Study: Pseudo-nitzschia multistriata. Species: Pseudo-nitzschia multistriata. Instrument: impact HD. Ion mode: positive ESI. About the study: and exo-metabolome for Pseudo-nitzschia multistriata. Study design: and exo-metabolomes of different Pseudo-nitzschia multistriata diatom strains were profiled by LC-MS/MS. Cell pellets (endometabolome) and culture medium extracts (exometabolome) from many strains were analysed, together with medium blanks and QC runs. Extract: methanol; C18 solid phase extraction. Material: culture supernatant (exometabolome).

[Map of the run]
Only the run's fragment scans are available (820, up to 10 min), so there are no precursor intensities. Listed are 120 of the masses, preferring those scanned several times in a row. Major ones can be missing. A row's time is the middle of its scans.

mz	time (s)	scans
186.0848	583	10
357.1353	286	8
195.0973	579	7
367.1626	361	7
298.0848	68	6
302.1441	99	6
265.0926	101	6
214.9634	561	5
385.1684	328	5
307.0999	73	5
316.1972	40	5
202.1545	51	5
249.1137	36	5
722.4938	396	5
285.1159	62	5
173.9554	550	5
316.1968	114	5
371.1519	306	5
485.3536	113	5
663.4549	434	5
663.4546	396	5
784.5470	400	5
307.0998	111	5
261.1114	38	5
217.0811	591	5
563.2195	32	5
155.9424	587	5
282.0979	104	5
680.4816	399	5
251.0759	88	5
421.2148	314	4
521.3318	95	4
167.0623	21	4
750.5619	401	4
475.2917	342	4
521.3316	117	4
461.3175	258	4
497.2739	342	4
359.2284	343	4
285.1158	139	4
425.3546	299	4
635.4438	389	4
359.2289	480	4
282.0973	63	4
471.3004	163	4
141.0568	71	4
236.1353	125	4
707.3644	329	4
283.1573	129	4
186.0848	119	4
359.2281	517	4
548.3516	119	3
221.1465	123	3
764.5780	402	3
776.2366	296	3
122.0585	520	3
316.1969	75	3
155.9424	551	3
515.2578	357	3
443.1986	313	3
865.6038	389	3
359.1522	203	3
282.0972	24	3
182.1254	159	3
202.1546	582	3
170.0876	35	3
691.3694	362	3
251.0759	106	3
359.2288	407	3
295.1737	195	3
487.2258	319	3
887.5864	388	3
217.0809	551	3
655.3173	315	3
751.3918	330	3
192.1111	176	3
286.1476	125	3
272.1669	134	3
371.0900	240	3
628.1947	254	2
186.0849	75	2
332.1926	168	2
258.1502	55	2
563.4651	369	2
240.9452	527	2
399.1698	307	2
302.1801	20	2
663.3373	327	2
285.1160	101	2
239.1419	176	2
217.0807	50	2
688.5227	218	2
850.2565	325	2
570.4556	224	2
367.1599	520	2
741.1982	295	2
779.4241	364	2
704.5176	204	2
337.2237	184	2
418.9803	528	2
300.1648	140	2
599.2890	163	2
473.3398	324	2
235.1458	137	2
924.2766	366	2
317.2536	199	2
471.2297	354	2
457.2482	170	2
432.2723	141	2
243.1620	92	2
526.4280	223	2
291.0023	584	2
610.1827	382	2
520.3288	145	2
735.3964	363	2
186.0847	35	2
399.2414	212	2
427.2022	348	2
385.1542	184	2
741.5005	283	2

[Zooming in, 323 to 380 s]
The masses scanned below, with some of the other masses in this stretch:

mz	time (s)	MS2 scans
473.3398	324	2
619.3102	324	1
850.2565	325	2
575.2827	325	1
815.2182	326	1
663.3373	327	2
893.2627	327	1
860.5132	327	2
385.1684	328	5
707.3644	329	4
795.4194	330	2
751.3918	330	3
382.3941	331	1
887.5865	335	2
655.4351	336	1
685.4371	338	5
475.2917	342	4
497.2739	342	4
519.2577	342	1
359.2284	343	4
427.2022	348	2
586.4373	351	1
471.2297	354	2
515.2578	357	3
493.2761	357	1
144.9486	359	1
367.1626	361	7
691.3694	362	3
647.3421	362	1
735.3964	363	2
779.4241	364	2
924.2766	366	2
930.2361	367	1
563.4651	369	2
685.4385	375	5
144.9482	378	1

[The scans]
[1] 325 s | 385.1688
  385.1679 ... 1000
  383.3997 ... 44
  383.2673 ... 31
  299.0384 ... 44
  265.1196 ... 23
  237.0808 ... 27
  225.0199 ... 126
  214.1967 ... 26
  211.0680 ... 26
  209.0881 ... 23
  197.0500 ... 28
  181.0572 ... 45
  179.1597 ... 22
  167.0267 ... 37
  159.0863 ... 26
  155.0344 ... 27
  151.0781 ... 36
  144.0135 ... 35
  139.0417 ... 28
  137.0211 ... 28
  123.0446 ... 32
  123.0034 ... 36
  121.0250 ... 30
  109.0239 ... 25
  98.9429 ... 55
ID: Fragments with one fitting formula: 155.0344 C7H7O4+. No confident formula. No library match.

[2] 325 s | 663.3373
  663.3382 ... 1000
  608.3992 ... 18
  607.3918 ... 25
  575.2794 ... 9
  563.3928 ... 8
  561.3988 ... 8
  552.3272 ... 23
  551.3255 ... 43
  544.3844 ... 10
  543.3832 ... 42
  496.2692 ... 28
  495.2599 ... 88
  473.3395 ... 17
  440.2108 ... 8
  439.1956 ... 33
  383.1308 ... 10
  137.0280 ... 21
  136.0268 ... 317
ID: Ion formula probably C31H47N6O10+. This spectrum alone may not be enough to confirm it.
Assigned peaks:
- m/z 136.0268 C6H4N2O2+•
- m/z 439.1956 C22H31O9+
- m/z 473.3395 C29H41N6+
- m/z 552.3272 C28H46N3O8+
- m/z 663.3382 C31H47N6O10+ precursor
Ranked candidates for C31H46N6O10 [M+H]+:
- CC(NC(=O)C1CCCN1C(=O)C(NC(=O)C(Cc1ccccc1)NC(=O)C(N)CCC(=O)O)C(C)O)C(=O)NC(C(=O)O)C(C)C (in silico): 0.12
- not listed: 0.88

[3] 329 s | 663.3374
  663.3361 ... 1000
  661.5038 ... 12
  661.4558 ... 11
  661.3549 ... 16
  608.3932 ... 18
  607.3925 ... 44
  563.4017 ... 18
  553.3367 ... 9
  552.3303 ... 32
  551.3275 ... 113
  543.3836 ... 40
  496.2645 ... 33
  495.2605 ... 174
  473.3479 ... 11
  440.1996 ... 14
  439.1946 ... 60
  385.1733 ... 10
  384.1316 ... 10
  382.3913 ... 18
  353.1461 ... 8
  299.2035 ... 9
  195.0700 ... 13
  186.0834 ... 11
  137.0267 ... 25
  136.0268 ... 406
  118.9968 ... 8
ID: Ion formula probably C31H47N6O10+. This spectrum alone may not be enough to confirm it.
Assigned peaks:
- m/z 136.0268 C6H4N2O2+•
- m/z 439.1946 C18H27N6O7+
- m/z 663.3361 C31H47N6O10+ precursor
Ranked candidates for C31H46N6O10 [M+H]+:
- CC(NC(=O)C1CCCN1C(=O)C(NC(=O)C(Cc1ccccc1)NC(=O)C(N)CCC(=O)O)C(C)O)C(=O)NC(C(=O)O)C(C)C (in silico): 0.13
- not listed: 0.87

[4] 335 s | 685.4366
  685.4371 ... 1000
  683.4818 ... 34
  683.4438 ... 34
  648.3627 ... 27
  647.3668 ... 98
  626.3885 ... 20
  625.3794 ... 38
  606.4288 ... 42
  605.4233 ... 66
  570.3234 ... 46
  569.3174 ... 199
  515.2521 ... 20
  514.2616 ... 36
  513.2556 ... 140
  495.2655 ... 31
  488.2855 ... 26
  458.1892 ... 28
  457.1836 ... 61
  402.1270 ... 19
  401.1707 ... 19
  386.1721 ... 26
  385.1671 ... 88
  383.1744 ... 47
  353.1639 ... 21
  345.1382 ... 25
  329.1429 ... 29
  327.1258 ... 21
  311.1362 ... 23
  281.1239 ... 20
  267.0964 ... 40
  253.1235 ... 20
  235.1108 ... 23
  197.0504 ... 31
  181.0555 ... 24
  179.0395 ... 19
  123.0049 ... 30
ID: The ion is C42H63NaO4P+. Another ion of the same compound would help confirm this.

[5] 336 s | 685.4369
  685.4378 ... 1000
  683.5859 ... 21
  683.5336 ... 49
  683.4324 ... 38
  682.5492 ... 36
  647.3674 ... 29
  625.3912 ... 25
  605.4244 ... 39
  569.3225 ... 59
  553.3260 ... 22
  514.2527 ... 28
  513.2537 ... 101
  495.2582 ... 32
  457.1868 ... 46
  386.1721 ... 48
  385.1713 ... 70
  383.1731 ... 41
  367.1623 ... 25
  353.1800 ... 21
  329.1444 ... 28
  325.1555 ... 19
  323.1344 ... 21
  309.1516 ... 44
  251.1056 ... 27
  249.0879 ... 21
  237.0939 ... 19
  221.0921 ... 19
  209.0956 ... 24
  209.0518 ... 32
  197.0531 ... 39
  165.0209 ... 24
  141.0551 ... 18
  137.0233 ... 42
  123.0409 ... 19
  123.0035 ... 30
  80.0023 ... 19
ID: The ion is C42H63NaO4P+. Another ion of the same compound would help confirm this.

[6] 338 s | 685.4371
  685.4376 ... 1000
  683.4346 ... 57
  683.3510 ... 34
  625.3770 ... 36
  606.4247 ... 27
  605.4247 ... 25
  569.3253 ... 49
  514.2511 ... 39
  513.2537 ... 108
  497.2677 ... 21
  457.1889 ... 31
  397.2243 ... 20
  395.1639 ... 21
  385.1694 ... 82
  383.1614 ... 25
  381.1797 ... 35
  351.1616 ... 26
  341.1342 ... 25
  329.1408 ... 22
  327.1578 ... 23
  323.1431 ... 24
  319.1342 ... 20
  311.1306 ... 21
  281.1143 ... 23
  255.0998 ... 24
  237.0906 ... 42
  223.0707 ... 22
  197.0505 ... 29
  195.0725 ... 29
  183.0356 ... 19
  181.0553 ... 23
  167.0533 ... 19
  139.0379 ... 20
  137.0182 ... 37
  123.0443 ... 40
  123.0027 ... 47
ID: The ion is C42H63NaO4P+. Another ion of the same compound would help confirm this.

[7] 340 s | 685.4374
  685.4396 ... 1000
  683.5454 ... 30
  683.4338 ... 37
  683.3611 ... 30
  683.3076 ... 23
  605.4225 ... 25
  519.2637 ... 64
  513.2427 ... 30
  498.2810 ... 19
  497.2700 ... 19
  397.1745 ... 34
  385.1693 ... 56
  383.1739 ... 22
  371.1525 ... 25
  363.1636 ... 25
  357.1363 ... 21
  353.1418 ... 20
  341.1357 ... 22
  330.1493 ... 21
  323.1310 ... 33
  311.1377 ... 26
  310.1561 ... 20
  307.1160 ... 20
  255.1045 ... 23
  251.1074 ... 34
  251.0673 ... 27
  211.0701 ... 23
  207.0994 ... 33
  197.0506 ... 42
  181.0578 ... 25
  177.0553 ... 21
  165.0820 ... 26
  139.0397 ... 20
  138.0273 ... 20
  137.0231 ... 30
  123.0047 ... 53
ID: Ion formula probably C42H63NaO4P+. Another ion of the same compound would help confirm this.

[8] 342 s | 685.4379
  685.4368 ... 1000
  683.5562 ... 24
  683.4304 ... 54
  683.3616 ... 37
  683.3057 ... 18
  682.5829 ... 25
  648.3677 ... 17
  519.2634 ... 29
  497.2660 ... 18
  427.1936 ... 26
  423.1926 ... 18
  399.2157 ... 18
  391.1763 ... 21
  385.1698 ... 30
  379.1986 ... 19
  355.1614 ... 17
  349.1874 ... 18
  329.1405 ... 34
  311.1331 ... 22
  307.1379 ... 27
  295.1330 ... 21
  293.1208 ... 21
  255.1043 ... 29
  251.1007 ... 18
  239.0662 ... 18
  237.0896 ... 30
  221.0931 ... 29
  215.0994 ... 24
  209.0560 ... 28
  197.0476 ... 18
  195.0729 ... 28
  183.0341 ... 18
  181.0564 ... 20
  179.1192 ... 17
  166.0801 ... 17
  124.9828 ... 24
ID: Ion formula probably C42H63NaO4P+. Another ion of the same compound would help confirm this.

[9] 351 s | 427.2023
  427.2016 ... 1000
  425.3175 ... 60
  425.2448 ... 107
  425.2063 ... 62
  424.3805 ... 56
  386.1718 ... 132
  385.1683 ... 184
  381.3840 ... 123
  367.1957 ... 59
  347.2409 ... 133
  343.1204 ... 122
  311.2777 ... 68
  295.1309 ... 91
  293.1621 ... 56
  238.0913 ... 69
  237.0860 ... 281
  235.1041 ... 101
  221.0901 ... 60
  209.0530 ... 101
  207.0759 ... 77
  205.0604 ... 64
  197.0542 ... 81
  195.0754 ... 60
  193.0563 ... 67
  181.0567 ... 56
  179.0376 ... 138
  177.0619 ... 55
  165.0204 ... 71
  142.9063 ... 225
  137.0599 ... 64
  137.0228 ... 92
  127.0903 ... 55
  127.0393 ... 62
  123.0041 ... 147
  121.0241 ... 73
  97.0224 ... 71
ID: Fragments with one fitting formula: 137.0599 C8H9O2+, 127.0393 C6H7O3+. No confident formula. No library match.

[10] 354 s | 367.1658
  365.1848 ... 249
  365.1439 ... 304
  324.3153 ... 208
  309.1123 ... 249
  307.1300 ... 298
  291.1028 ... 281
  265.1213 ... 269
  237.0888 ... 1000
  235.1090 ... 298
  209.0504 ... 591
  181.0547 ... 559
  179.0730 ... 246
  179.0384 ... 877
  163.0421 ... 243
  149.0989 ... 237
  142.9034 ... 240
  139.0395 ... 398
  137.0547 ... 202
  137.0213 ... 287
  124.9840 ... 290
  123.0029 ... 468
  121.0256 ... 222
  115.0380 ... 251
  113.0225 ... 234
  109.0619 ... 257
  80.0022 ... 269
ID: Ion formula probably C21H23N2O4+.

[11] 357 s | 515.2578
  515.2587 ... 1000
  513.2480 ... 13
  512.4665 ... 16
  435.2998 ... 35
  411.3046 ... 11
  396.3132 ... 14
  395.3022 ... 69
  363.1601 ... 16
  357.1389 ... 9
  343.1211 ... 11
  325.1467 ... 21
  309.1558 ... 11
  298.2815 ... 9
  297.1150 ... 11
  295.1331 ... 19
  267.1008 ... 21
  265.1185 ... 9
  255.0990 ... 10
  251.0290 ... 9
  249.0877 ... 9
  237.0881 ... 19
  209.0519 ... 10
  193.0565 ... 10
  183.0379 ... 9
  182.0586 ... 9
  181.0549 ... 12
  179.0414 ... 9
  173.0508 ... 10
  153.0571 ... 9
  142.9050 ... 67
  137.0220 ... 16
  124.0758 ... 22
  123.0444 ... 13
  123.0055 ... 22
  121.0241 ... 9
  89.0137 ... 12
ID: Losses from the precursor: SO3 to 435.2998. Fragments with one fitting formula: 124.0758 C7H10NO+. No confident formula. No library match.

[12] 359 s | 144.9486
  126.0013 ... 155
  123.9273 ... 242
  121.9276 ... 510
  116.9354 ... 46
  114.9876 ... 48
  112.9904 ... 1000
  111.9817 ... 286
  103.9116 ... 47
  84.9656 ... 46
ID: Reads as inorganic or metal-containing ion.

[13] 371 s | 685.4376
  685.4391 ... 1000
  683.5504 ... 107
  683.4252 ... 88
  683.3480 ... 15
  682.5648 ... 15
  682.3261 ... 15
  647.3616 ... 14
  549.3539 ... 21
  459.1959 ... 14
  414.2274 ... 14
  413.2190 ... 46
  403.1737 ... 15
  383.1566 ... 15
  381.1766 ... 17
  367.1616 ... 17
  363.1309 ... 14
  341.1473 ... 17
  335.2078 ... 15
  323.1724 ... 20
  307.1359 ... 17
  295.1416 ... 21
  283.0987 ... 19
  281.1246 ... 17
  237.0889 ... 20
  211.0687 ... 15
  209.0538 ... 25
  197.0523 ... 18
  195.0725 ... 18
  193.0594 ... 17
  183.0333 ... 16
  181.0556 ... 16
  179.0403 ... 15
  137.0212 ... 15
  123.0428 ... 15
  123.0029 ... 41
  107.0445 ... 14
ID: The ion is C42H63NaO4P+. Another ion of the same compound would help confirm this.

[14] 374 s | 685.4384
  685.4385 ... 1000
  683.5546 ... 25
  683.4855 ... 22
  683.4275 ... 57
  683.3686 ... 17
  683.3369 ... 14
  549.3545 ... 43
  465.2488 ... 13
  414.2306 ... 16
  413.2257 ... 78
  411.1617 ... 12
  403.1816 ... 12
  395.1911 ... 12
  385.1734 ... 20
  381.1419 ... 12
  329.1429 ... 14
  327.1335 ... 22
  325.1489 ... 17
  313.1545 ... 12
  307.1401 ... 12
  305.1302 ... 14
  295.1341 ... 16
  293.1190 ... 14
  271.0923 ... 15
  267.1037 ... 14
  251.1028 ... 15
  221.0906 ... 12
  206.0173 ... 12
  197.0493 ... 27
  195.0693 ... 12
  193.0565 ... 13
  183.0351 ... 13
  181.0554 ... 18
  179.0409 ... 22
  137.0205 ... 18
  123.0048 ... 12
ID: Ion formula probably C42H63NaO4P+. Another ion of the same compound would help confirm this.

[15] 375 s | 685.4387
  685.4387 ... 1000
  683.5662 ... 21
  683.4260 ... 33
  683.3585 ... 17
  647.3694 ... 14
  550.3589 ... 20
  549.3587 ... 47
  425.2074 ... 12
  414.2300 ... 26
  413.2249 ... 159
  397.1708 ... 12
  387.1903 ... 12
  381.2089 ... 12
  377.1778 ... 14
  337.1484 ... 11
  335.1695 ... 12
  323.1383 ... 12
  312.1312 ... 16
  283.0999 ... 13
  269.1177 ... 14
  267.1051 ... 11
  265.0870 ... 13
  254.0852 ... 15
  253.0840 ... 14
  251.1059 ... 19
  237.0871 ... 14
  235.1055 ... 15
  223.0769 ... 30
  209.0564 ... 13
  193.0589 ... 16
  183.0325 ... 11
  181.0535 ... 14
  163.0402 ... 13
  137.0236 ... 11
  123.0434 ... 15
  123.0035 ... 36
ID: Ion formula probably C42H63NaO4P+. Another ion of the same compound would help confirm this.

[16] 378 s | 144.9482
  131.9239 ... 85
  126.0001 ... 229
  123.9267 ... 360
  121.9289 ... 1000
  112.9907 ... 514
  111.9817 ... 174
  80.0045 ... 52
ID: Reads as inorganic or metal-containing ion.

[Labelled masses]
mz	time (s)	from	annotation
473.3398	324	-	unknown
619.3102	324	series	probably a PEG-type polymer or detergent, one of a series with steps of C2H4O
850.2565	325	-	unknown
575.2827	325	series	probably a PEG-type polymer or detergent, one of a series with steps of C2H4O
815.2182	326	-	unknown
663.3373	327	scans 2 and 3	tentatively C31H47N6O10+
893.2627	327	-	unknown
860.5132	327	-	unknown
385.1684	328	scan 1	unknown
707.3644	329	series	probably a PEG-type polymer or detergent, one of a series with steps of C2H4O
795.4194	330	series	probably a PEG-type polymer or detergent, one of a series with steps of C2H4O
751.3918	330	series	probably a PEG-type polymer or detergent, one of a series with steps of C2H4O
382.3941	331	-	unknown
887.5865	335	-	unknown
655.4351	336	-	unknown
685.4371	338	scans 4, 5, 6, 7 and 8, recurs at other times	probably C42H63NaO4P+ (perhaps background, or a peak's tail)
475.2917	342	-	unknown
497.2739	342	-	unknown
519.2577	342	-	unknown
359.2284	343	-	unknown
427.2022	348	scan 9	unknown
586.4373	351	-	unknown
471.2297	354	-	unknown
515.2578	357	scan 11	unknown
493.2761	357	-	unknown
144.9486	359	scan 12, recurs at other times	probably an inorganic or metal-containing ion (perhaps background, or a peak's tail)
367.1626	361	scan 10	tentatively C21H23N2O4+
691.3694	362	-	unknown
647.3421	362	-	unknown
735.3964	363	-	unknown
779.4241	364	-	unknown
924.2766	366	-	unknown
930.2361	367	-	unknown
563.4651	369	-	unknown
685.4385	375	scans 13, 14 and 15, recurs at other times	probably C42H63NaO4P+ (perhaps background, or a peak's tail)
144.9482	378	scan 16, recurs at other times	probably an inorganic or metal-containing ion (perhaps background, or a peak's tail)